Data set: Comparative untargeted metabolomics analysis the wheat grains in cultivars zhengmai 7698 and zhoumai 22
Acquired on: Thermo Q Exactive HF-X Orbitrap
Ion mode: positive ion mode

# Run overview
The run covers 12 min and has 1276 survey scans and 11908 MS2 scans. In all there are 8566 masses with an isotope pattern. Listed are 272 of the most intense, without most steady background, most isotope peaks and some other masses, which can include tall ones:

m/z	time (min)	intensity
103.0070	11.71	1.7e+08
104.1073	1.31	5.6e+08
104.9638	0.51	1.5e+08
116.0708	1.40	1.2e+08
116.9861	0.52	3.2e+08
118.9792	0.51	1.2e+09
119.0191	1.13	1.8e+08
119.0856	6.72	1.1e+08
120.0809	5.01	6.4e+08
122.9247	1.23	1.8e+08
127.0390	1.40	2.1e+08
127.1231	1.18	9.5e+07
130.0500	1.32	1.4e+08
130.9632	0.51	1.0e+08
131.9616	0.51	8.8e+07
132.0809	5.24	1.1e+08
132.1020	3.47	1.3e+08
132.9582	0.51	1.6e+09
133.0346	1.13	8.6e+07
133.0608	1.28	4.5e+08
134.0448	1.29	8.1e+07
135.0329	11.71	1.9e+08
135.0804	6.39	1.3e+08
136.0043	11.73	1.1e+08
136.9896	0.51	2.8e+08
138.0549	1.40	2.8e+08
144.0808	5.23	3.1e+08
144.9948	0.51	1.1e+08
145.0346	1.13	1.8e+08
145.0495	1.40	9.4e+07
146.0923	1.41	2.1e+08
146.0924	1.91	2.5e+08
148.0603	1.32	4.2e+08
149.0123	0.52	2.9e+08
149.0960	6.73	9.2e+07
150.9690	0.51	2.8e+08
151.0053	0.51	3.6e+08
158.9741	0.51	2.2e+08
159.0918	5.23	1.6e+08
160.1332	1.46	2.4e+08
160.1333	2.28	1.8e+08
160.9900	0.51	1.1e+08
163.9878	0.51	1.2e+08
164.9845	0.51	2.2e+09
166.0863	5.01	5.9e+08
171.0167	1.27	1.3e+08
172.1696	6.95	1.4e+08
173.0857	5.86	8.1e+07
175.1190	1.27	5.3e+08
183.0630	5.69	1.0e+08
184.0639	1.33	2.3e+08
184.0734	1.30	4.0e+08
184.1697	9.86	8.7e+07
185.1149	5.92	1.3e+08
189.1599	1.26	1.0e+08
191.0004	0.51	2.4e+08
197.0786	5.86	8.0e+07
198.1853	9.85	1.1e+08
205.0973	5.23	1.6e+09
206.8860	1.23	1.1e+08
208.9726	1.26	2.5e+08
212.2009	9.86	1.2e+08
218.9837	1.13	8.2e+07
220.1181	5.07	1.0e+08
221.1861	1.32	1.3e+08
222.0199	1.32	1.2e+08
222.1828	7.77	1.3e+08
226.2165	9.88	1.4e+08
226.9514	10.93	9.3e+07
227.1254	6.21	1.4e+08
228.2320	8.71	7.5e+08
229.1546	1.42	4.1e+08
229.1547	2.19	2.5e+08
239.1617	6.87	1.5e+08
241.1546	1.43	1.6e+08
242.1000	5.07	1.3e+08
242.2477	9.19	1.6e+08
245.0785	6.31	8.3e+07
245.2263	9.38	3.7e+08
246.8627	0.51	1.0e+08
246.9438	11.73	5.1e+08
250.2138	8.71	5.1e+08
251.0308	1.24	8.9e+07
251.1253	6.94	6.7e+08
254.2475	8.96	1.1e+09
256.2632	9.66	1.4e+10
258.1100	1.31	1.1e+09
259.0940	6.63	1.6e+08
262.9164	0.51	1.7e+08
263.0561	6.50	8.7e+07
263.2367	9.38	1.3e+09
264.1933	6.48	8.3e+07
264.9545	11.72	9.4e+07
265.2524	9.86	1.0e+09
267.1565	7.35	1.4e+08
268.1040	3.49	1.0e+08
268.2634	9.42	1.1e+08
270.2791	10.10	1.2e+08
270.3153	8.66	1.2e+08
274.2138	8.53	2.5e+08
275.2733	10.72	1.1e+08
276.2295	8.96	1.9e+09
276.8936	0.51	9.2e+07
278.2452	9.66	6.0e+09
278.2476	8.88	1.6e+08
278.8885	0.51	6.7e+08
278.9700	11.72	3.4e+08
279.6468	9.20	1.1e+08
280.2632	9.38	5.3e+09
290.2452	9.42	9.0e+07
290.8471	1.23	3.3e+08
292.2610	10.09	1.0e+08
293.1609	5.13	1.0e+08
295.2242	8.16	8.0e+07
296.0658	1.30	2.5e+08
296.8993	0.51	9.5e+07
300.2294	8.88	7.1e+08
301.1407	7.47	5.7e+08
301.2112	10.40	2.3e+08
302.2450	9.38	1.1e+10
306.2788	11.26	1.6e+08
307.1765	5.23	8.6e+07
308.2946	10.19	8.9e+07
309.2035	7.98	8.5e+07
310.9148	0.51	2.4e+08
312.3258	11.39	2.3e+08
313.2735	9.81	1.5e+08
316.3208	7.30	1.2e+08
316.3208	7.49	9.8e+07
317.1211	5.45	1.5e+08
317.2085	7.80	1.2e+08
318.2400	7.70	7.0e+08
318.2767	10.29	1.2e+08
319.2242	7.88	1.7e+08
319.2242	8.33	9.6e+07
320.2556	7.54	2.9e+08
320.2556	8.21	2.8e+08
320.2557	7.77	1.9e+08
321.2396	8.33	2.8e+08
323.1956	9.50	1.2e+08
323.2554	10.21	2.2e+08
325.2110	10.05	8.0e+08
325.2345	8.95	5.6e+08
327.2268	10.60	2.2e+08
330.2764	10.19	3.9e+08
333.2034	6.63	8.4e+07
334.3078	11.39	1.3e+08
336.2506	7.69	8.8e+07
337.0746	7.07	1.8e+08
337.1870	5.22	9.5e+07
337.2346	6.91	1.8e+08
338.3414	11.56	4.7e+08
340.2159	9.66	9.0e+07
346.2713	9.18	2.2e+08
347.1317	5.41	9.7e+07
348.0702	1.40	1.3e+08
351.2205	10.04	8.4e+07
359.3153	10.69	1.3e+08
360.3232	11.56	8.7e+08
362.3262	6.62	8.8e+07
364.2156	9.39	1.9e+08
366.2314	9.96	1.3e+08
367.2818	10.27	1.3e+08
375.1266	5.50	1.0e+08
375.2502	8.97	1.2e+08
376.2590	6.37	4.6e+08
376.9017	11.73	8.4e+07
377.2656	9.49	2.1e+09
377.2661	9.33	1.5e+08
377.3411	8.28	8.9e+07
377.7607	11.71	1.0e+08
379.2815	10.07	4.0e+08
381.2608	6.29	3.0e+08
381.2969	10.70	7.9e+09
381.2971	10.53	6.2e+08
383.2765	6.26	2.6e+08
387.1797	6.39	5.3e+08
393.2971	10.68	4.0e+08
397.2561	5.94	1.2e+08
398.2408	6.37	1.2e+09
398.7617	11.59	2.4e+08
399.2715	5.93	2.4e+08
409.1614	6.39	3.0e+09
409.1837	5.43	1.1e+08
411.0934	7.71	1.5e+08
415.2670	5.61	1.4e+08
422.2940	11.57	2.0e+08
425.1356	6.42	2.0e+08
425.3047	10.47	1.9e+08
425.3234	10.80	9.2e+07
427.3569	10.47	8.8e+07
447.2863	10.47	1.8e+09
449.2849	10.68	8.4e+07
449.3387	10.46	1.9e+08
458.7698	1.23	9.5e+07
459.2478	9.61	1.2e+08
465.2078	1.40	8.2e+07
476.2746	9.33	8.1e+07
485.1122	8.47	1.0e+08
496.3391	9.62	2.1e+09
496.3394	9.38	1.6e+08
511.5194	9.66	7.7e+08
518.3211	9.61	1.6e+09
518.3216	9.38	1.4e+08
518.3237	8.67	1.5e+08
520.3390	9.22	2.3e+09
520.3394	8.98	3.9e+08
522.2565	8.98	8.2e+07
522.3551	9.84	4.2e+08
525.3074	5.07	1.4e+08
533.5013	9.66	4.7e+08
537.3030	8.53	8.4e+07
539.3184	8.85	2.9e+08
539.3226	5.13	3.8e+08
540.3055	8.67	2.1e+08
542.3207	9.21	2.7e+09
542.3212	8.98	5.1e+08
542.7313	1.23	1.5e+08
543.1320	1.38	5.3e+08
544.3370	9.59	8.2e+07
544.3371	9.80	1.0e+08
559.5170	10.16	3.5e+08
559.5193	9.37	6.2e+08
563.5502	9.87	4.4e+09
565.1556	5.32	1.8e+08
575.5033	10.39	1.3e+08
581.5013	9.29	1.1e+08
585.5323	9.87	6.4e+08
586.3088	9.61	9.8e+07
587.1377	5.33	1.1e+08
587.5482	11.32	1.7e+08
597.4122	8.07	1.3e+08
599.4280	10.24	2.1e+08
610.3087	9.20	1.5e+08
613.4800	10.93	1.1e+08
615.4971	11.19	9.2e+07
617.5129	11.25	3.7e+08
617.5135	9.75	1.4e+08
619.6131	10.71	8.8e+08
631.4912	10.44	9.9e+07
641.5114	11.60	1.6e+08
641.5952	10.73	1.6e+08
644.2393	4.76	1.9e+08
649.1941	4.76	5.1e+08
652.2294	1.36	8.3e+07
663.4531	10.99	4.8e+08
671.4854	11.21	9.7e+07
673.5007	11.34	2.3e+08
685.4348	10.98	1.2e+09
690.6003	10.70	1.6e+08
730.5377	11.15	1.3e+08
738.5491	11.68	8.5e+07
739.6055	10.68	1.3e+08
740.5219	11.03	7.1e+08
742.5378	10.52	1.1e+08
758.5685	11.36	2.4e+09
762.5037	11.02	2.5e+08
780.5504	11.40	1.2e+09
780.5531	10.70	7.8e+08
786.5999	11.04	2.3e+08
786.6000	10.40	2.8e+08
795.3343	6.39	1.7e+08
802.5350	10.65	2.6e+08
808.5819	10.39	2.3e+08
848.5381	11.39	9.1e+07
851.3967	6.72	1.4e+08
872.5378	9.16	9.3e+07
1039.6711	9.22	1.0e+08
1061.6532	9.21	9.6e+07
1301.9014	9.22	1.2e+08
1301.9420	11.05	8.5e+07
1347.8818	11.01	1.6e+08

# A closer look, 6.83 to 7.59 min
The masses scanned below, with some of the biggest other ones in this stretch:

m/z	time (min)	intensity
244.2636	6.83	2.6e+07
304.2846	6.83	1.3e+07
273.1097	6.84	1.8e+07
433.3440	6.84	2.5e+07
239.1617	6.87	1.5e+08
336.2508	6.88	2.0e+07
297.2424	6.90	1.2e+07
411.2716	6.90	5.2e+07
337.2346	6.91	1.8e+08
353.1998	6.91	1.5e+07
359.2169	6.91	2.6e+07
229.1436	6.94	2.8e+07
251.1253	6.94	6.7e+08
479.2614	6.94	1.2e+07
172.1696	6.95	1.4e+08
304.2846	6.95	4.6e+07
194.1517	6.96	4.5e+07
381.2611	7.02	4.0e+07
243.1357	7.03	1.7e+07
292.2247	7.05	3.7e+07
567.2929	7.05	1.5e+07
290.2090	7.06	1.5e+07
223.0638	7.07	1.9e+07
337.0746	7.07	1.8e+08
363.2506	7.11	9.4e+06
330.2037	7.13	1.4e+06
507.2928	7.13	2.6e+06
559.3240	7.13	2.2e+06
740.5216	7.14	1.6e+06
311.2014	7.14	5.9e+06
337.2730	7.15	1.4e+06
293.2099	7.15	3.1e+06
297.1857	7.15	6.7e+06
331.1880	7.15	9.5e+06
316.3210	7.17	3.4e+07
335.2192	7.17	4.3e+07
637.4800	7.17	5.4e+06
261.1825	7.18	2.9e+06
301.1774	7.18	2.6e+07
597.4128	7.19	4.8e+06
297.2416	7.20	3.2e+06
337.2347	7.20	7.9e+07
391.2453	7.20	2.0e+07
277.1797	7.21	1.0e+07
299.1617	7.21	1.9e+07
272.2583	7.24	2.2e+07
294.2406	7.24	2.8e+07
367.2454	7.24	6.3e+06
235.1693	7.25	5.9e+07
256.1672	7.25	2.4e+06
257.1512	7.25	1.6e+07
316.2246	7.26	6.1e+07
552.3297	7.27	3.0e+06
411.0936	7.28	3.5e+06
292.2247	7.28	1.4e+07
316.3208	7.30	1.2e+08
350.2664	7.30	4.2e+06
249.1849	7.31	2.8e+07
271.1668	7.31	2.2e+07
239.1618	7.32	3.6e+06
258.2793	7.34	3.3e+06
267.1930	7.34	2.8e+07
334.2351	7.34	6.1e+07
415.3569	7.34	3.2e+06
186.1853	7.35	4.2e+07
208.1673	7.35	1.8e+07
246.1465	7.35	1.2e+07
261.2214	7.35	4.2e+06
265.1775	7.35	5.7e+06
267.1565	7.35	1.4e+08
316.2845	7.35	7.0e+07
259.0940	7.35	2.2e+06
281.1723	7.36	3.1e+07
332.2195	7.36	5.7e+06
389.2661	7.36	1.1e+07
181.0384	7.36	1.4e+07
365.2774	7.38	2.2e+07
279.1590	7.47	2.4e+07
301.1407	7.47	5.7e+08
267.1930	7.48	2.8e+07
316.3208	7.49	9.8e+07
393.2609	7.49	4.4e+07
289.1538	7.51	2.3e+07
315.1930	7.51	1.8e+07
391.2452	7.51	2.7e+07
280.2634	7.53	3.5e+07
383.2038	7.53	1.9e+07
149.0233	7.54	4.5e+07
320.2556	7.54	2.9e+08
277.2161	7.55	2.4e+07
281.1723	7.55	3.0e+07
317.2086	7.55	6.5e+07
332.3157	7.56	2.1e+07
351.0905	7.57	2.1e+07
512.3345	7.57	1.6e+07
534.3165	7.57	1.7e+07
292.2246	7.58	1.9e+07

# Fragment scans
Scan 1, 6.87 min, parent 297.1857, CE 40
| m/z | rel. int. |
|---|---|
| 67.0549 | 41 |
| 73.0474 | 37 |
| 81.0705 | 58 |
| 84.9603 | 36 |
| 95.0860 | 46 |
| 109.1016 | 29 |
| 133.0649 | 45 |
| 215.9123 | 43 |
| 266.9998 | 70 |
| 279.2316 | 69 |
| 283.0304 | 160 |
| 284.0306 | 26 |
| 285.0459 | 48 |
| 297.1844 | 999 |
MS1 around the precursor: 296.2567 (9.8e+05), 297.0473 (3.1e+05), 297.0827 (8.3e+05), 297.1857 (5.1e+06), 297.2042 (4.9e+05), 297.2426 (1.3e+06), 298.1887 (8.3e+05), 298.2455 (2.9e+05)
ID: Probably not a sample metabolite as such: magnesium adduct ion, MgC14H29N2OS+. This scan alone may not settle the call. Confidence 0.93.

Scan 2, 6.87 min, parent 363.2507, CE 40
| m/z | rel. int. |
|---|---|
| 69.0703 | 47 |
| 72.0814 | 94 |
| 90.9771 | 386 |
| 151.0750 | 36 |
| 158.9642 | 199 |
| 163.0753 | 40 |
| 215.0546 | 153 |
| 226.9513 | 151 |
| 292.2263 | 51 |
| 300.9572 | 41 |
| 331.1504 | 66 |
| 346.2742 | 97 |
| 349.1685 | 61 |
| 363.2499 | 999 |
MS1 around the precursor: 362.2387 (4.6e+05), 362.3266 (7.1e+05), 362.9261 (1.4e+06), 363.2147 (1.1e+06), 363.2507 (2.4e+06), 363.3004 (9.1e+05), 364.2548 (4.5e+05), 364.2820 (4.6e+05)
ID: Composition C20H36NaO4+; not identified further. This ion alone may not settle the call. The spectrum may be mixed.

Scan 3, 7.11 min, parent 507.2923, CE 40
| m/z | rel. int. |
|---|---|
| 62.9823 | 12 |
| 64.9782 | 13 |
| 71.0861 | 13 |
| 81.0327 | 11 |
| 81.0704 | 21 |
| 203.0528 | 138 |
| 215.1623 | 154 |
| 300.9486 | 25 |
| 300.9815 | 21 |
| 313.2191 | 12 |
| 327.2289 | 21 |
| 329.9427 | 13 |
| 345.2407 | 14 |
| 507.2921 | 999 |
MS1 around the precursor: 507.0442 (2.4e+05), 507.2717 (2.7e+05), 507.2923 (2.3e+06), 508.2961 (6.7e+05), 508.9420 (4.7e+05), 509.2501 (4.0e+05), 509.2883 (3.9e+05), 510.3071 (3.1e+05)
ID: Ion formula probably C26H44NaO8+.

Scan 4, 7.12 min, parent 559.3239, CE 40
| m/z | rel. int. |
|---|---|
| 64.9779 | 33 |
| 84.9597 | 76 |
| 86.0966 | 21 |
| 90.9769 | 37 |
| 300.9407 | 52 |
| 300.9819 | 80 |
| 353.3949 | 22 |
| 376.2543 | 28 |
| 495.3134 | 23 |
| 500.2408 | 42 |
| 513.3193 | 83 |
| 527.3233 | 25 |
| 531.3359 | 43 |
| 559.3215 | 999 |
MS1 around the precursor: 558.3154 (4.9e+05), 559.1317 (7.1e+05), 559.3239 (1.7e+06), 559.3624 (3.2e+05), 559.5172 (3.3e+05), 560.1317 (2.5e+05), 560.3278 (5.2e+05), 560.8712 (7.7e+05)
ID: Precursor loses CH2O2 to 513.3193. By mass alone: 86.0966 C5H12N+.

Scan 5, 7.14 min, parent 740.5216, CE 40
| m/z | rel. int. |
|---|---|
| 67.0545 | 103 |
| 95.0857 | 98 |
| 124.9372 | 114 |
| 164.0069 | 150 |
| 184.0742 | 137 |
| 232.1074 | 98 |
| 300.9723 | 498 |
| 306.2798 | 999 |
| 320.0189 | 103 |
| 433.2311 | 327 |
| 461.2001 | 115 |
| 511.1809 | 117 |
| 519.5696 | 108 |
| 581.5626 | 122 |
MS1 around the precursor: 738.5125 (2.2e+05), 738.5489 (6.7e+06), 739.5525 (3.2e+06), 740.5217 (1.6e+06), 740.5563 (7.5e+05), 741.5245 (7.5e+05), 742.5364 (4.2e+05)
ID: [M+H]+ of C41H74NO8P; probably LNAPE 18:2/N-18:2, CCCCCC=CCC=CCCCCCCCC(=O)NCCOP(=O)(O)OCC(O)COC(=O)CCCCCCCC=CCC=CCCCCC or a near isomer.

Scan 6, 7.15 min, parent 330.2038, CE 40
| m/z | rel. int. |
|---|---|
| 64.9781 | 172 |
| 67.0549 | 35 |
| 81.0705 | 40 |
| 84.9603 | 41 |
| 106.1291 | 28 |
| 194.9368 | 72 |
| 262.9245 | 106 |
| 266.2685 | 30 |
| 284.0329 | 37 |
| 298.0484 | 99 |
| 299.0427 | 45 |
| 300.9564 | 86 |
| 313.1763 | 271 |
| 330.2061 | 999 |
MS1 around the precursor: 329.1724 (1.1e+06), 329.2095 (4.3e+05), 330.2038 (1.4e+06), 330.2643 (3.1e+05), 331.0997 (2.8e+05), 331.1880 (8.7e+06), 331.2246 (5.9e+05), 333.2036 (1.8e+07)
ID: Ion formula probably C18H29NNaO3+. This ion alone may not settle the call.

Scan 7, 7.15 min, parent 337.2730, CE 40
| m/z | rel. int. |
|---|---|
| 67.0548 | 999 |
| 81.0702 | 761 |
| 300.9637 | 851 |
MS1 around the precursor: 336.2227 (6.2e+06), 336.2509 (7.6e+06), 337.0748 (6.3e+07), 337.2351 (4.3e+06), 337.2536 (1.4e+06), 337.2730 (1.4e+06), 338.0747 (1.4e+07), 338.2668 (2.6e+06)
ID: C21H37O3+; most likely C21H36O3 as [M+H]+. No structure assigned. Confidence 0.78. The spectrum may be mixed.
Assigned peaks:
67.0548 C5H7+
81.0702 C6H9+
Possible structures for C21H36O3 [M+H]+ (probability):
Pregnanetriol, CC(O)C1(O)CCC2C3CCC4CC(O)CCC4(C)C3CCC21C: 23%
3-hexadec-15-enylidene-5-(hydroxymethyl)oxolan-2-one, C=CCCCCCCCCCCCCCC=C1CC(CO)OC1=O: 6%
other: 71%

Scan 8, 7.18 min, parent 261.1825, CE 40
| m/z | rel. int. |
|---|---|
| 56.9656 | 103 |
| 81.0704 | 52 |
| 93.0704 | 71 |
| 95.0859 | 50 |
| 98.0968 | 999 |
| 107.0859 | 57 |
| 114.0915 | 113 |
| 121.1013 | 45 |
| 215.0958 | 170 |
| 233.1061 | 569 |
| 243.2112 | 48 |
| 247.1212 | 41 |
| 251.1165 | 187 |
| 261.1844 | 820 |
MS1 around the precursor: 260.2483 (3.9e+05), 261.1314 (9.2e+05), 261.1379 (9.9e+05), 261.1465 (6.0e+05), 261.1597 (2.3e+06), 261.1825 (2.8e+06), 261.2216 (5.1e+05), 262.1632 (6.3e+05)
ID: By mass alone: 114.0915 C6H12NO+, 107.0859 C8H11+, 98.0968 C6H12N+, 95.0859 C7H11+, 93.0704 C7H9+, 81.0704 C6H9+. The spectrum may be mixed.

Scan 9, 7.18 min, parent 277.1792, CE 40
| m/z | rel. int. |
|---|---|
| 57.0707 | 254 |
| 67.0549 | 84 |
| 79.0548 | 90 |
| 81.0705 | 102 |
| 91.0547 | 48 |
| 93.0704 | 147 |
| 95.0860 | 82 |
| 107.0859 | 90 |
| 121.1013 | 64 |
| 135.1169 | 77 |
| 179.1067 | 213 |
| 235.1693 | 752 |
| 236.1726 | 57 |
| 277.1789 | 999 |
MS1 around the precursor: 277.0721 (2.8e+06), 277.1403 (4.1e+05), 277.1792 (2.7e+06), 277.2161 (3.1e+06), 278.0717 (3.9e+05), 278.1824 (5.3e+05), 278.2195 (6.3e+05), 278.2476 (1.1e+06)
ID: Precursor loses C2H2O to 235.1693. Tentative formulas, best first: C17H25O3+ 0.82. Assuming C17H25O3+: assigned product ions: 235.1693 C15H23O2+, 179.1067 C11H15O2+, 135.1169 C10H15+, 121.1013 C9H13+, 107.0859 C8H11+, 95.0860 C7H11+, 93.0704 C7H9+, 91.0547 C7H7+, 81.0705 C6H9+, 79.0548 C6H7+, 67.0549 C5H7+, 57.0707 C4H9+. The spectrum may be mixed.

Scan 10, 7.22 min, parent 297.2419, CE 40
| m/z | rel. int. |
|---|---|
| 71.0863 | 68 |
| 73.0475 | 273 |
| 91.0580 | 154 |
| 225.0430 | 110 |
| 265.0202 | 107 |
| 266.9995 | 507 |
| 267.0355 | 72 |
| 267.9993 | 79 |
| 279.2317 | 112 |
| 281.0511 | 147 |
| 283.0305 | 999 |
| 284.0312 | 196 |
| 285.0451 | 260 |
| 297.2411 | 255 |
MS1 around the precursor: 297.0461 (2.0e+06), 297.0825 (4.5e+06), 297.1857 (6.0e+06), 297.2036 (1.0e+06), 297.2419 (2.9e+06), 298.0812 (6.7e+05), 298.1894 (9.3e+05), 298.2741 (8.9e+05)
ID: Reads as siloxane background ion. Confidence 0.95. The spectrum may be mixed.

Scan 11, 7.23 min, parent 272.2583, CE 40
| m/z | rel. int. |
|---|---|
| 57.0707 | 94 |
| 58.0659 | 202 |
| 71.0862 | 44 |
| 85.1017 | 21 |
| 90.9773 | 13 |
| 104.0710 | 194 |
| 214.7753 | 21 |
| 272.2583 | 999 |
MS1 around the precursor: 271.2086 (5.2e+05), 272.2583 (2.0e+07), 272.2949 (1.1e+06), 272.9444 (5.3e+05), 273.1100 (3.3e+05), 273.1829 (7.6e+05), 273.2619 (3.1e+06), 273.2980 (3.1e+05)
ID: Tentatively 2-(Dodecyldimethylammonio)acetate, CCCCCCCCCCCC[N+](C)(C)CC(=O)[O-] or a related isomer (C16H33NO2, [M+H]+). Confidence 0.68. Likely class: Carboxylic acids and derivatives.
Assigned peaks:
57.0707 C4H9+
58.0659 C3H8N+
71.0862 C5H11+
85.1017 C6H13+
104.0710 C4H10NO2+
272.2583 C16H34NO2+ (precursor)

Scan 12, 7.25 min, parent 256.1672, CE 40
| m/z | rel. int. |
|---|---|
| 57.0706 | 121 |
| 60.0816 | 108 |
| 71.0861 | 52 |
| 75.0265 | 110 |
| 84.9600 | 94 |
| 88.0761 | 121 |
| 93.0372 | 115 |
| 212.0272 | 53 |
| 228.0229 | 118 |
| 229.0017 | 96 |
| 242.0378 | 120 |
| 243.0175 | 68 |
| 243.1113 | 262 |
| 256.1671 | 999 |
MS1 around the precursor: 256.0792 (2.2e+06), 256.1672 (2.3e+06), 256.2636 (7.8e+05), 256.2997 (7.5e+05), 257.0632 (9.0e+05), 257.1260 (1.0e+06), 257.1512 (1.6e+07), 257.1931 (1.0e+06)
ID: By mass alone: 88.0761 C4H10NO+, 71.0861 C5H11+, 60.0816 C3H10N+, 57.0706 C4H9+. The spectrum may be mixed.

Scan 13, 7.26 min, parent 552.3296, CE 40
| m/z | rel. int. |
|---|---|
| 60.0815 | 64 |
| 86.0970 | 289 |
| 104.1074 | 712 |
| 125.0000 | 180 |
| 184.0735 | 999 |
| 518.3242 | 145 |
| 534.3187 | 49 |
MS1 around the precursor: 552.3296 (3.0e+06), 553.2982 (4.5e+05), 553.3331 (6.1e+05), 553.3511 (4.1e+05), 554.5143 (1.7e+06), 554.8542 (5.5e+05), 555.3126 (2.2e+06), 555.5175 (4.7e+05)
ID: A weak lead: LPC 18:2;O2, C26H50NO9P, [M+H]+. Confidence 0.90.
Assigned peaks:
60.0815 C3H10N+
86.0970 C5H12N+
104.1074 C5H14NO+
125.0000 C2H6O4P+
184.0735 C5H15NO4P+
534.3187 C26H49NO8P+ loss of H2O

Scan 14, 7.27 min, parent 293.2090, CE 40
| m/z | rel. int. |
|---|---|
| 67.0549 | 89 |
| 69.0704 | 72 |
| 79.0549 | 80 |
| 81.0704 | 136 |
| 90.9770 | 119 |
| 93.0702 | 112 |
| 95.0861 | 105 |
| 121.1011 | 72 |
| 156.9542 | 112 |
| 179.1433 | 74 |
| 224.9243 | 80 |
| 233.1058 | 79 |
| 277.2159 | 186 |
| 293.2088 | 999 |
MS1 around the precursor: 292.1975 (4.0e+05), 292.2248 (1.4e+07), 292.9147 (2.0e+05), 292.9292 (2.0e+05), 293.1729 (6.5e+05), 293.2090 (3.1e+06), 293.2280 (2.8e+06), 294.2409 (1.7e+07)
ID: By mass alone: 95.0861 C7H11+, 93.0702 C7H9+, 81.0704 C6H9+, 79.0549 C6H7+, 69.0704 C5H9+, 67.0549 C5H7+. The spectrum may be mixed.

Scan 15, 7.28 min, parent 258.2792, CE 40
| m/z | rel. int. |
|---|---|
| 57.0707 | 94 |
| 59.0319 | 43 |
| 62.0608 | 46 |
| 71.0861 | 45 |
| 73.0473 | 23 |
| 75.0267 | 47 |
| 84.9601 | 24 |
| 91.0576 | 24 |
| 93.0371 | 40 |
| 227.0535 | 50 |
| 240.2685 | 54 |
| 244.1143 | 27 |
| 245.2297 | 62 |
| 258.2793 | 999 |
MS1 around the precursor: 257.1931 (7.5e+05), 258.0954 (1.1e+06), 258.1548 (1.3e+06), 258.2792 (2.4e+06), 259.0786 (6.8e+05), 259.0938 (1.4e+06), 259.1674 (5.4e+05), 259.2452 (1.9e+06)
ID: C16H36NO+; most likely C16H35NO as [M+H]+. No structure assigned. The spectrum may be mixed.

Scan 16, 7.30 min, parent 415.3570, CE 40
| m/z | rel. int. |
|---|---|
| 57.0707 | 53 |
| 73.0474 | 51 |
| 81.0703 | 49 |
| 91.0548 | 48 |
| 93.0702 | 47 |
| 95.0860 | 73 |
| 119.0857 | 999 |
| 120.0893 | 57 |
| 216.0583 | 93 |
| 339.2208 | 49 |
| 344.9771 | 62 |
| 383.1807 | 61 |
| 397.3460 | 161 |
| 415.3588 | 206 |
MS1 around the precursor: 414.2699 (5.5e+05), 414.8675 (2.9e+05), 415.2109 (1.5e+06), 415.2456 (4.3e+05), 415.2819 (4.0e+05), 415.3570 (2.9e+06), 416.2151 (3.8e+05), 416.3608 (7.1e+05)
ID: Composition C28H47O2+; not identified further. Confidence 0.99.
Assigned peaks:
57.0707 C4H9+
81.0703 C6H9+
91.0548 C7H7+
93.0702 C7H9+
95.0860 C7H11+
119.0857 C9H11+
397.3460 C28H45O+ loss of H2O
415.3588 C28H47O2+ (precursor)

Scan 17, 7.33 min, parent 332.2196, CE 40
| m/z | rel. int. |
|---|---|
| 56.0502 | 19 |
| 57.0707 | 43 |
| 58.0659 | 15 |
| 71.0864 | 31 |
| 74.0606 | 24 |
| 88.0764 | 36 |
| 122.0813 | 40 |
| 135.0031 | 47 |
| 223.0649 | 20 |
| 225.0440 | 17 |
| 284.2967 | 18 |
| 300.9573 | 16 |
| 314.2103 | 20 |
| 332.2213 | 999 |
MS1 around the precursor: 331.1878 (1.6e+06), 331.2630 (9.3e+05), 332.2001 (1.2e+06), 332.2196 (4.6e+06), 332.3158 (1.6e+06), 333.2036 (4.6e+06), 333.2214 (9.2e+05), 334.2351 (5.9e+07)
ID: Ion formula probably C20H30NO3+. Confidence 0.63.
Assigned peaks:
56.0502 C3H6N+
57.0707 C4H9+
58.0659 C3H8N+
71.0864 C5H11+
74.0606 C3H8NO+
88.0764 C4H10NO+
122.0813 C4H12NO3+
332.2213 C20H30NO3+ (precursor)

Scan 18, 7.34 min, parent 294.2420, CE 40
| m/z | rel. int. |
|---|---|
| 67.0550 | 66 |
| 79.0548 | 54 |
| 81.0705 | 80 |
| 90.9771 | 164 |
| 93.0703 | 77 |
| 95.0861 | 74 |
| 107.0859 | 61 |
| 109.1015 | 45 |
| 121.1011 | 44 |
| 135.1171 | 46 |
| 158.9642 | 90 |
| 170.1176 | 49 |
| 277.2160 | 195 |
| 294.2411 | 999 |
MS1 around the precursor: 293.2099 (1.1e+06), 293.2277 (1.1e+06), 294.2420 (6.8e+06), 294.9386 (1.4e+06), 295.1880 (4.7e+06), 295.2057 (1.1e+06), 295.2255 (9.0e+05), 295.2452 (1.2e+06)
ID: Appears at about the same time as scan 11, and together they fit one molecule, C16H33NO2, as [M+H]+ there and [M+Na]+ here. From this scan alone: Precursor loses NH3 to 277.2160. By mass alone: 135.1171 C10H15+, 121.1011 C9H13+, 109.1015 C8H13+, 107.0859 C8H11+, 95.0861 C7H11+, 93.0703 C7H9+, 81.0705 C6H9+, 79.0548 C6H7+, 67.0550 C5H7+.

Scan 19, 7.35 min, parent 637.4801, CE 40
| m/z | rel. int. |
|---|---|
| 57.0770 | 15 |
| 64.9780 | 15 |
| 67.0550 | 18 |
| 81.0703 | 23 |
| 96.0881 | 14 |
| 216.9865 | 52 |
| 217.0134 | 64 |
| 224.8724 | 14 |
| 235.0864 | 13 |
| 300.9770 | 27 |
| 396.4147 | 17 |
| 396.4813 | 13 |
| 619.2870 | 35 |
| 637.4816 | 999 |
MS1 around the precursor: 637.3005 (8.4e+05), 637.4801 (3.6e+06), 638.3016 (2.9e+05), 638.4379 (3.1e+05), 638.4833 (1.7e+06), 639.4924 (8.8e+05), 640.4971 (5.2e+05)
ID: By mass alone: 81.0703 C6H9+, 67.0550 C5H7+.

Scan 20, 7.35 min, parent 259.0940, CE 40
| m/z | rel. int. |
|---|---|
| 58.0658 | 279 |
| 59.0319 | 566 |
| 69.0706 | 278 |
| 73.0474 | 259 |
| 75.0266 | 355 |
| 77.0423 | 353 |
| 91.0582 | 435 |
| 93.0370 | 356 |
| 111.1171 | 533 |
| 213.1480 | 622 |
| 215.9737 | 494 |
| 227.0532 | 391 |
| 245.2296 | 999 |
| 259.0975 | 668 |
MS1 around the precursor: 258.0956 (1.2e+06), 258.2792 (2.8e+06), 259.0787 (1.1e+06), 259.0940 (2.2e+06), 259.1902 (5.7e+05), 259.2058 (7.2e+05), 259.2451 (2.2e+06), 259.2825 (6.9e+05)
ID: By mass alone: 69.0706 C5H9+, 58.0658 C3H8N+. The spectrum may be mixed.

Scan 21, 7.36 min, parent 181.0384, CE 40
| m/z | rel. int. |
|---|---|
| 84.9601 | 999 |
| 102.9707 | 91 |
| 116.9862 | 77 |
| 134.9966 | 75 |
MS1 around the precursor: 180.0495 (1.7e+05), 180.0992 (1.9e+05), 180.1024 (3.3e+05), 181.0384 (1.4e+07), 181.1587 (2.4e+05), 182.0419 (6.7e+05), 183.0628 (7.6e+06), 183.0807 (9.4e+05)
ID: Reads as inorganic or metal-containing ion. Confidence 0.80.

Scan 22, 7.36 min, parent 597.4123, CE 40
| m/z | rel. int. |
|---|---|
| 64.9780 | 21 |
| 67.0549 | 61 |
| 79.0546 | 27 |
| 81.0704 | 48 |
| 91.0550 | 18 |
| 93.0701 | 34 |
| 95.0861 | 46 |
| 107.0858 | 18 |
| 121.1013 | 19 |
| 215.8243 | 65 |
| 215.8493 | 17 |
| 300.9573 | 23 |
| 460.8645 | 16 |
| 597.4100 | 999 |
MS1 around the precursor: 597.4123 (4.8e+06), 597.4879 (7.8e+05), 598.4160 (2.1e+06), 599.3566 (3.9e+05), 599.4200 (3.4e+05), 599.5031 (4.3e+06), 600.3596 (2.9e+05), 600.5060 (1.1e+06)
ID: By mass alone: 121.1013 C9H13+, 107.0858 C8H11+, 95.0861 C7H11+, 93.0701 C7H9+, 91.0550 C7H7+, 81.0704 C6H9+, 79.0546 C6H7+, 67.0549 C5H7+.

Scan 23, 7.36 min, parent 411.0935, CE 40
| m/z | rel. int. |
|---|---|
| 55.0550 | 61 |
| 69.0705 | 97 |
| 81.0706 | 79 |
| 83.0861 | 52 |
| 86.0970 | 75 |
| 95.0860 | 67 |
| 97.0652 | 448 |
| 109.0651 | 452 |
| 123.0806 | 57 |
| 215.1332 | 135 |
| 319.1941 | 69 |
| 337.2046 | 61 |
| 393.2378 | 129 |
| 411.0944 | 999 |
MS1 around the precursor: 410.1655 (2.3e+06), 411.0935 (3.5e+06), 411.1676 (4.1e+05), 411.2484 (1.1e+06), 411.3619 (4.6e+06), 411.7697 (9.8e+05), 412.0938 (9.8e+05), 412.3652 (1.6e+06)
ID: By mass alone: 109.0651 C7H9O+, 97.0652 C6H9O+, 95.0860 C7H11+, 86.0970 C5H12N+, 83.0861 C6H11+, 81.0706 C6H9+, 69.0705 C5H9+, 55.0550 C4H7+. The spectrum may be mixed.

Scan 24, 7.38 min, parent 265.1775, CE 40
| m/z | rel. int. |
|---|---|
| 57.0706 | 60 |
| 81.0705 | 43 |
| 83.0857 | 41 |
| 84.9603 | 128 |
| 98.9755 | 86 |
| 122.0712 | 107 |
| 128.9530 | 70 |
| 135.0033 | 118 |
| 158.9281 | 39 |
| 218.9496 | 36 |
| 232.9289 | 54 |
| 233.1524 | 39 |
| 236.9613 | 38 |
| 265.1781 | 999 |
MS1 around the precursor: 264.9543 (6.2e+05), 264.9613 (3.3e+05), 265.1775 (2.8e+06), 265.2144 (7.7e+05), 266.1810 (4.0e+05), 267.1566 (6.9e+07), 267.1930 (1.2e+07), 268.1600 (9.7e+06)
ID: Ion formula probably C14H26NaO3+.

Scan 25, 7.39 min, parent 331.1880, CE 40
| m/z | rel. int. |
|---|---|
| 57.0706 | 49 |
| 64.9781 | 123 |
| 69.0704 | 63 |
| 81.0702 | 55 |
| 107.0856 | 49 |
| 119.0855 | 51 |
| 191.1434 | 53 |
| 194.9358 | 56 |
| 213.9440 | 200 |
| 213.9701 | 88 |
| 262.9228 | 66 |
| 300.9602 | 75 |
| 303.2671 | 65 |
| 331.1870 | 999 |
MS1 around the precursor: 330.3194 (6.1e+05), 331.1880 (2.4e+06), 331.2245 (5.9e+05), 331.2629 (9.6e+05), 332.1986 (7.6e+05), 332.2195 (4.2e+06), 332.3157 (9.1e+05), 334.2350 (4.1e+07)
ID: C18H28NaO4+; most likely C18H28O4 as [M+Na]+. No structure assigned. Confidence 0.77.
Assigned peaks:
57.0706 C4H9+
69.0704 C5H9+
81.0702 C6H9+
107.0856 C8H11+
119.0855 C9H11+
191.1434 C13H19O+
331.1870 C18H28NaO4+ (precursor)

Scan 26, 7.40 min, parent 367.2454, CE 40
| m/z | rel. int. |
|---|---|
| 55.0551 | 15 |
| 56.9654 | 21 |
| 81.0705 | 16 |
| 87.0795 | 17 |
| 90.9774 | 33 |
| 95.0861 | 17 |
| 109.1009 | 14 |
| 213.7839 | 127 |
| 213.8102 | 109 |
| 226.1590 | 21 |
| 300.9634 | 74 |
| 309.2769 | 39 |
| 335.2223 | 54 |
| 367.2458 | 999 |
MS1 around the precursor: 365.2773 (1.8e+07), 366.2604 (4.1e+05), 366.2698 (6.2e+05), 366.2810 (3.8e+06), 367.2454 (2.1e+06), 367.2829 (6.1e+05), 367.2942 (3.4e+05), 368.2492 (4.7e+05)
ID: Ion formula probably C19H36NaO5+. This ion alone may not settle the call.

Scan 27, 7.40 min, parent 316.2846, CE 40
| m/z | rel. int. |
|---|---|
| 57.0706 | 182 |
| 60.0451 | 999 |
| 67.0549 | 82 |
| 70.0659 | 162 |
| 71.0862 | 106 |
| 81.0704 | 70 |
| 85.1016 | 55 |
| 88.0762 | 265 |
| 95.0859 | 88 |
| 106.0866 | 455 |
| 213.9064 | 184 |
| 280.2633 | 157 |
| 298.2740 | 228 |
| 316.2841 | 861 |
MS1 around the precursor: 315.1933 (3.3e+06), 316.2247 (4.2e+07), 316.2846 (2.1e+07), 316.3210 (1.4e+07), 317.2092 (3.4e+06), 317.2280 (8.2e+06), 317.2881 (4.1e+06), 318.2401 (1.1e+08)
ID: C18H38NO3+; most likely C18H37NO3 as [M+H]+. No structure assigned. Confidence 0.83. The spectrum may be mixed.
Assigned peaks:
57.0706 C4H9+
60.0451 C2H6NO+
67.0549 C5H7+
70.0659 C4H8N+
71.0862 C5H11+
81.0704 C6H9+
85.1016 C6H13+
88.0762 C4H10NO+
95.0859 C7H11+
106.0866 C4H12NO2+
280.2633 C18H34NO+ loss of 2 H2O
298.2740 C18H36NO2+ loss of H2O
316.2841 C18H38NO3+ (precursor)
Possible structures for C18H37NO3 [M+H]+ (probability):
2-(hydroxymethyl)-5-tridecylpyrrolidine-3,4-diol, CCCCCCCCCCCCCC1NC(CO)C(O)C1O: 10%
other: 90%

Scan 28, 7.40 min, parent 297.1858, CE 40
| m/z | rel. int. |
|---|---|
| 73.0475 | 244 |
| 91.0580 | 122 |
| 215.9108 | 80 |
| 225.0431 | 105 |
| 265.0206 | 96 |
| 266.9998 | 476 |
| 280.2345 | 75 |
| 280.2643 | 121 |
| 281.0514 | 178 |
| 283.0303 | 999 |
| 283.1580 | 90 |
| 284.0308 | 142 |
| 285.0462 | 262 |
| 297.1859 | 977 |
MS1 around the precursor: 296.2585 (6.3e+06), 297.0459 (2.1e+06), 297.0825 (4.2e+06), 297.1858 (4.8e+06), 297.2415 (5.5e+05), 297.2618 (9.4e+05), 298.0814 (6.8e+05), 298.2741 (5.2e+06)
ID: Not annotated. The spectrum may be mixed.

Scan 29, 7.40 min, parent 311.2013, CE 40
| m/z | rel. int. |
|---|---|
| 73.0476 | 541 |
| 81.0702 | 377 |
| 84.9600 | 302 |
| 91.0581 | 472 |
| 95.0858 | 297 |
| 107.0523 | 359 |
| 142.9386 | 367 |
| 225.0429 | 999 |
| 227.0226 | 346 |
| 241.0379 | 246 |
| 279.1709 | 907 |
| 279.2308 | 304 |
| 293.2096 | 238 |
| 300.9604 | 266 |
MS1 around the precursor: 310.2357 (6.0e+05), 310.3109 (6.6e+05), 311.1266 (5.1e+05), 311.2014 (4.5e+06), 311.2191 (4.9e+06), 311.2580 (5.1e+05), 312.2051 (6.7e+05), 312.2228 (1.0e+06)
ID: Ion formula probably C21H27O2+. This spectrum alone may not be enough to confirm it. The spectrum may be mixed.

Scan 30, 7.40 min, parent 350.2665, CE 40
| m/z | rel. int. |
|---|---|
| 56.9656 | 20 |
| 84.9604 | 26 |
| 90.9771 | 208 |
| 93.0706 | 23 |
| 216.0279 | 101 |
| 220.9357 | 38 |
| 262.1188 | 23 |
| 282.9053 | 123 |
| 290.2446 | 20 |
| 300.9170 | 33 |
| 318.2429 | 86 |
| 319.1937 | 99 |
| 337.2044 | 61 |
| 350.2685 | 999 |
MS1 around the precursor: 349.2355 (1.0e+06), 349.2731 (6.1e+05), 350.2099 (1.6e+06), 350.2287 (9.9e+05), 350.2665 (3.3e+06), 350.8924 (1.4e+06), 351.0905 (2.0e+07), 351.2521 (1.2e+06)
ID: Ion formula probably C19H37NNaO3+. This ion alone may not settle the call. The spectrum may be mixed.

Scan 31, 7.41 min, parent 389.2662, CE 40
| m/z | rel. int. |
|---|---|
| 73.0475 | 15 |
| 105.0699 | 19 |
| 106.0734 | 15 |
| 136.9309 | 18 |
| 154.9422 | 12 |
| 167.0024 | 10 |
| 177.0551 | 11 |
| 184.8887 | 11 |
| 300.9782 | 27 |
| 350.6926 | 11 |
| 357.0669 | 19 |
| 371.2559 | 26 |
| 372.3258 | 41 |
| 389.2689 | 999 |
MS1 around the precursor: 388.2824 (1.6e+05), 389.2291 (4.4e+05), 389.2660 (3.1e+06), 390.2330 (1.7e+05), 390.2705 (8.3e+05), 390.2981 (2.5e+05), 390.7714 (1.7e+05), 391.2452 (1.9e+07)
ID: Precursor loses H2O to 371.2559. By mass alone: 105.0699 C8H9+.

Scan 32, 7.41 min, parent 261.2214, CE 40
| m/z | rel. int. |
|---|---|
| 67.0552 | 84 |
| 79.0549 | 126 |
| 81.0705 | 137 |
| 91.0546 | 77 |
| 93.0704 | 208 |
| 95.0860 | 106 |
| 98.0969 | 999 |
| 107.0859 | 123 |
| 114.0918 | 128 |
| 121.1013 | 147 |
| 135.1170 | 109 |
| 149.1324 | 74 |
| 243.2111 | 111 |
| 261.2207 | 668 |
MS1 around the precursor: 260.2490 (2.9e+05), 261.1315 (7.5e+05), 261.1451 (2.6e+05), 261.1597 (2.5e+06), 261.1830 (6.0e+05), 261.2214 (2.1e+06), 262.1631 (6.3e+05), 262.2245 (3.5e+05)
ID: Composition C18H29O+; not identified further. The spectrum may be mixed.

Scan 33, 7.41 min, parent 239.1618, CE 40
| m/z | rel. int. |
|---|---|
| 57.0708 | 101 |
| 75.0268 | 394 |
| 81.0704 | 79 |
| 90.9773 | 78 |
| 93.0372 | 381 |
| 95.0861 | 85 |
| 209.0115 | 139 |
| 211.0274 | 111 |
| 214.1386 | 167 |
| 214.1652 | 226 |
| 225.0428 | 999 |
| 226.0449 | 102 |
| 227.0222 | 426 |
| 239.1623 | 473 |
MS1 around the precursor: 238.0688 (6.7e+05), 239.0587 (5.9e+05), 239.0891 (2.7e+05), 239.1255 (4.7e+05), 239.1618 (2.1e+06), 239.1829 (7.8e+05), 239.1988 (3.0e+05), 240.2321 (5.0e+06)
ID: Ion formula probably C12H24NaO3+. This spectrum alone may not be enough to confirm it. Much of the strong signal is not assigned to this ion. The spectrum may be mixed.

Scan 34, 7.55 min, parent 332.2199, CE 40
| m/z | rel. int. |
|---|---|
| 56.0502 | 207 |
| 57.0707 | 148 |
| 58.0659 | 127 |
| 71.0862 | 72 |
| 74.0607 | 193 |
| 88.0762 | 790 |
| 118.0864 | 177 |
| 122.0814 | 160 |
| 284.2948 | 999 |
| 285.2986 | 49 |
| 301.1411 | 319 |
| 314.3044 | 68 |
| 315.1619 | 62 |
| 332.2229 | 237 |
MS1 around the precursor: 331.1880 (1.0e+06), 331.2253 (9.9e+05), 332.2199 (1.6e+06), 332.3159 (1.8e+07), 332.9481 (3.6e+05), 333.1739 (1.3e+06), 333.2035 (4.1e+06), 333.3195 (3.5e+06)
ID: By mass alone: 122.0814 C4H12NO3+, 118.0864 C5H12NO2+, 88.0762 C4H10NO+, 74.0607 C3H8NO+, 71.0862 C5H11+, 58.0659 C3H8N+, 57.0707 C4H9+, 56.0502 C3H6N+. The spectrum may be mixed.

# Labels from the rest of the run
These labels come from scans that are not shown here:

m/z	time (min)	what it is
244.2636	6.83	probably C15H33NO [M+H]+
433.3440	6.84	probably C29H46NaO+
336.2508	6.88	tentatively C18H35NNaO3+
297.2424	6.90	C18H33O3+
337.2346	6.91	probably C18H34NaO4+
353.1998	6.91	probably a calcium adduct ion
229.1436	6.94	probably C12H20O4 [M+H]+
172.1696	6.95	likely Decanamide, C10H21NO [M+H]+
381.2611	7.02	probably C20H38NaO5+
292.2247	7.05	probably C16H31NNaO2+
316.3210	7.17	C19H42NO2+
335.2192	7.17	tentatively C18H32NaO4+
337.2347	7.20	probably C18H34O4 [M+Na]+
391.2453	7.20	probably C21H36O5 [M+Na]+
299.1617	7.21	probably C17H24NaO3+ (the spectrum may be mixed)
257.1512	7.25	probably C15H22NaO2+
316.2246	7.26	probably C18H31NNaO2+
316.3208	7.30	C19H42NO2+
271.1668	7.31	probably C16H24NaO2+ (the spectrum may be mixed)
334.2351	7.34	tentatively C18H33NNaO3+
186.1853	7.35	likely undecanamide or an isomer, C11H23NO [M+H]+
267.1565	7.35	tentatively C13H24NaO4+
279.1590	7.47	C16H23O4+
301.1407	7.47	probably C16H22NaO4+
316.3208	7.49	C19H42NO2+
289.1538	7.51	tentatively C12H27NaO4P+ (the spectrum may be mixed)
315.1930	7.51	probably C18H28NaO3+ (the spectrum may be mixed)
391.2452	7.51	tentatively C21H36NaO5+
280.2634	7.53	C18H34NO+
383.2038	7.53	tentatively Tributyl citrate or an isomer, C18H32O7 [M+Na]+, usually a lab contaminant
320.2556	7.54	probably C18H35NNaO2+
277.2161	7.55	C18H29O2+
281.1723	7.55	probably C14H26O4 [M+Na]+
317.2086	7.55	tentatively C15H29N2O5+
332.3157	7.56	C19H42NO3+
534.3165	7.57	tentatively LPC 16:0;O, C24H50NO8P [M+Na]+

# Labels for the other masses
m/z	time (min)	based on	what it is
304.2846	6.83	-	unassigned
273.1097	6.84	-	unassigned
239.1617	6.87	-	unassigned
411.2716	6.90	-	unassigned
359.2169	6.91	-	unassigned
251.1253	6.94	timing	probably [M+Na]+ of the molecule that gives 229.1436 (C12H20O4)
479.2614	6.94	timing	probably [2M+Na]+ of the molecule that gives 229.1436 (C12H20O4)
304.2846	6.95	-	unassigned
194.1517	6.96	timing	probably [M+Na]+ of the molecule that gives 172.1696 (likely Decanamide)
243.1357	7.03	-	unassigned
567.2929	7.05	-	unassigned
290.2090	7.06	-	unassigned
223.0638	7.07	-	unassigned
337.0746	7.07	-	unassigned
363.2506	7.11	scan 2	probably C20H36NaO4+ (the spectrum may be mixed)
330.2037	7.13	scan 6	tentatively C18H29NNaO3+
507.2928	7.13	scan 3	tentatively C26H44NaO8+
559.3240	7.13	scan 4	unassigned
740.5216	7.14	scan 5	likely LNAPE 18:2/N-18:2 or an isomer, C41H74NO8P [M+H]+
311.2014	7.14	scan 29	tentatively C21H27O2+ (the spectrum may be mixed)
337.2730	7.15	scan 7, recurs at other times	probably C21H36O3 [M+H]+ (the spectrum may be mixed) (perhaps background, or a peak's tail)
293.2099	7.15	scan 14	unassigned
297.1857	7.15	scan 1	probably a magnesium adduct ion
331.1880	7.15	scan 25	probably C18H28O4 [M+Na]+
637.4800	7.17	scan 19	unassigned
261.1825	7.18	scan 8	unassigned
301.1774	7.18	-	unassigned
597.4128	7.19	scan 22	unassigned
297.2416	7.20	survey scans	probably an isotope peak of 294.2406
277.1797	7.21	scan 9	unassigned
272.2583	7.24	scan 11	tentatively 2-(Dodecyldimethylammonio)acetate or an isomer, C16H33NO2 [M+H]+, usually a lab contaminant
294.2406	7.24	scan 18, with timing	probably [M+Na]+ of the molecule that gives 272.2583 (tentatively 2-(Dodecyldimethylammonio)acetate or an isomer), usually a lab contaminant
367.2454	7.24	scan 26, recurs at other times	tentatively C19H36NaO5+ (perhaps background, or a peak's tail)
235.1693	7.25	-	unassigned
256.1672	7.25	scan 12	unassigned
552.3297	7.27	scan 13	tentatively LPC 18:2;O2, C26H50NO9P [M+H]+
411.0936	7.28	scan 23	unassigned
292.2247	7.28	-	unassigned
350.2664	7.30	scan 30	tentatively C19H37NNaO3+ (the spectrum may be mixed)
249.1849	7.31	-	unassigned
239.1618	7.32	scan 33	tentatively C12H24NaO3+ (the spectrum may be mixed)
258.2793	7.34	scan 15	probably C16H35NO [M+H]+ (the spectrum may be mixed)
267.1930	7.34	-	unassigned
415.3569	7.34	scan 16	C28H47O2+
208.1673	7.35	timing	probably [M+Na]+ of the molecule that gives 186.1853 (likely undecanamide or an isomer)
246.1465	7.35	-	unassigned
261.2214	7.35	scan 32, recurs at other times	probably C18H29O+ (the spectrum may be mixed) (perhaps background, or a peak's tail)
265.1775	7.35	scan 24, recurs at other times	tentatively C14H26NaO3+ (perhaps background, or a peak's tail)
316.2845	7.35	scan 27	probably C18H37NO3 [M+H]+ (the spectrum may be mixed)
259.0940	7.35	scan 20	unassigned
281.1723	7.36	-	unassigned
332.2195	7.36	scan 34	unassigned
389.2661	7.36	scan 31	unassigned
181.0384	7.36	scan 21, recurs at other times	probably an inorganic or metal-containing ion (perhaps background, or a peak's tail)
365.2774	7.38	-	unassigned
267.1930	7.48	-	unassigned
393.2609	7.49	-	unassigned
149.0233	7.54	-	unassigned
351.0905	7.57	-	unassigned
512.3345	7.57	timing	probably [M+H]+ of the molecule that gives 534.3165 (tentatively LPC 16:0;O)
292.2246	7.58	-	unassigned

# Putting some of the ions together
- At 6.94 min, 3 masses probably come from one molecule, C12H20O4: 229.1436 [M+H]+, 251.1253 [M+Na]+ and 479.2614 [2M+Na]+.
- At 6.95 min, 2 masses probably come from one molecule, likely Decanamide (C10H21NO): 172.1696 [M+H]+ and 194.1517 [M+Na]+.
- At 7.24 min, 2 masses probably come from one molecule, tentatively 2-(Dodecyldimethylammonio)acetate or an isomer (C16H33NO2), usually a lab contaminant: 272.2583 [M+H]+ and 294.2406 [M+Na]+.
- At 7.35 min, 2 masses probably come from one molecule, likely undecanamide or an isomer (C11H23NO): 186.1853 [M+H]+ and 208.1673 [M+Na]+.
- At 7.57 min, 2 masses probably come from one molecule, tentatively LPC 16:0;O (C24H50NO8P): 534.3165 [M+Na]+ and 512.3345 [M+H]+.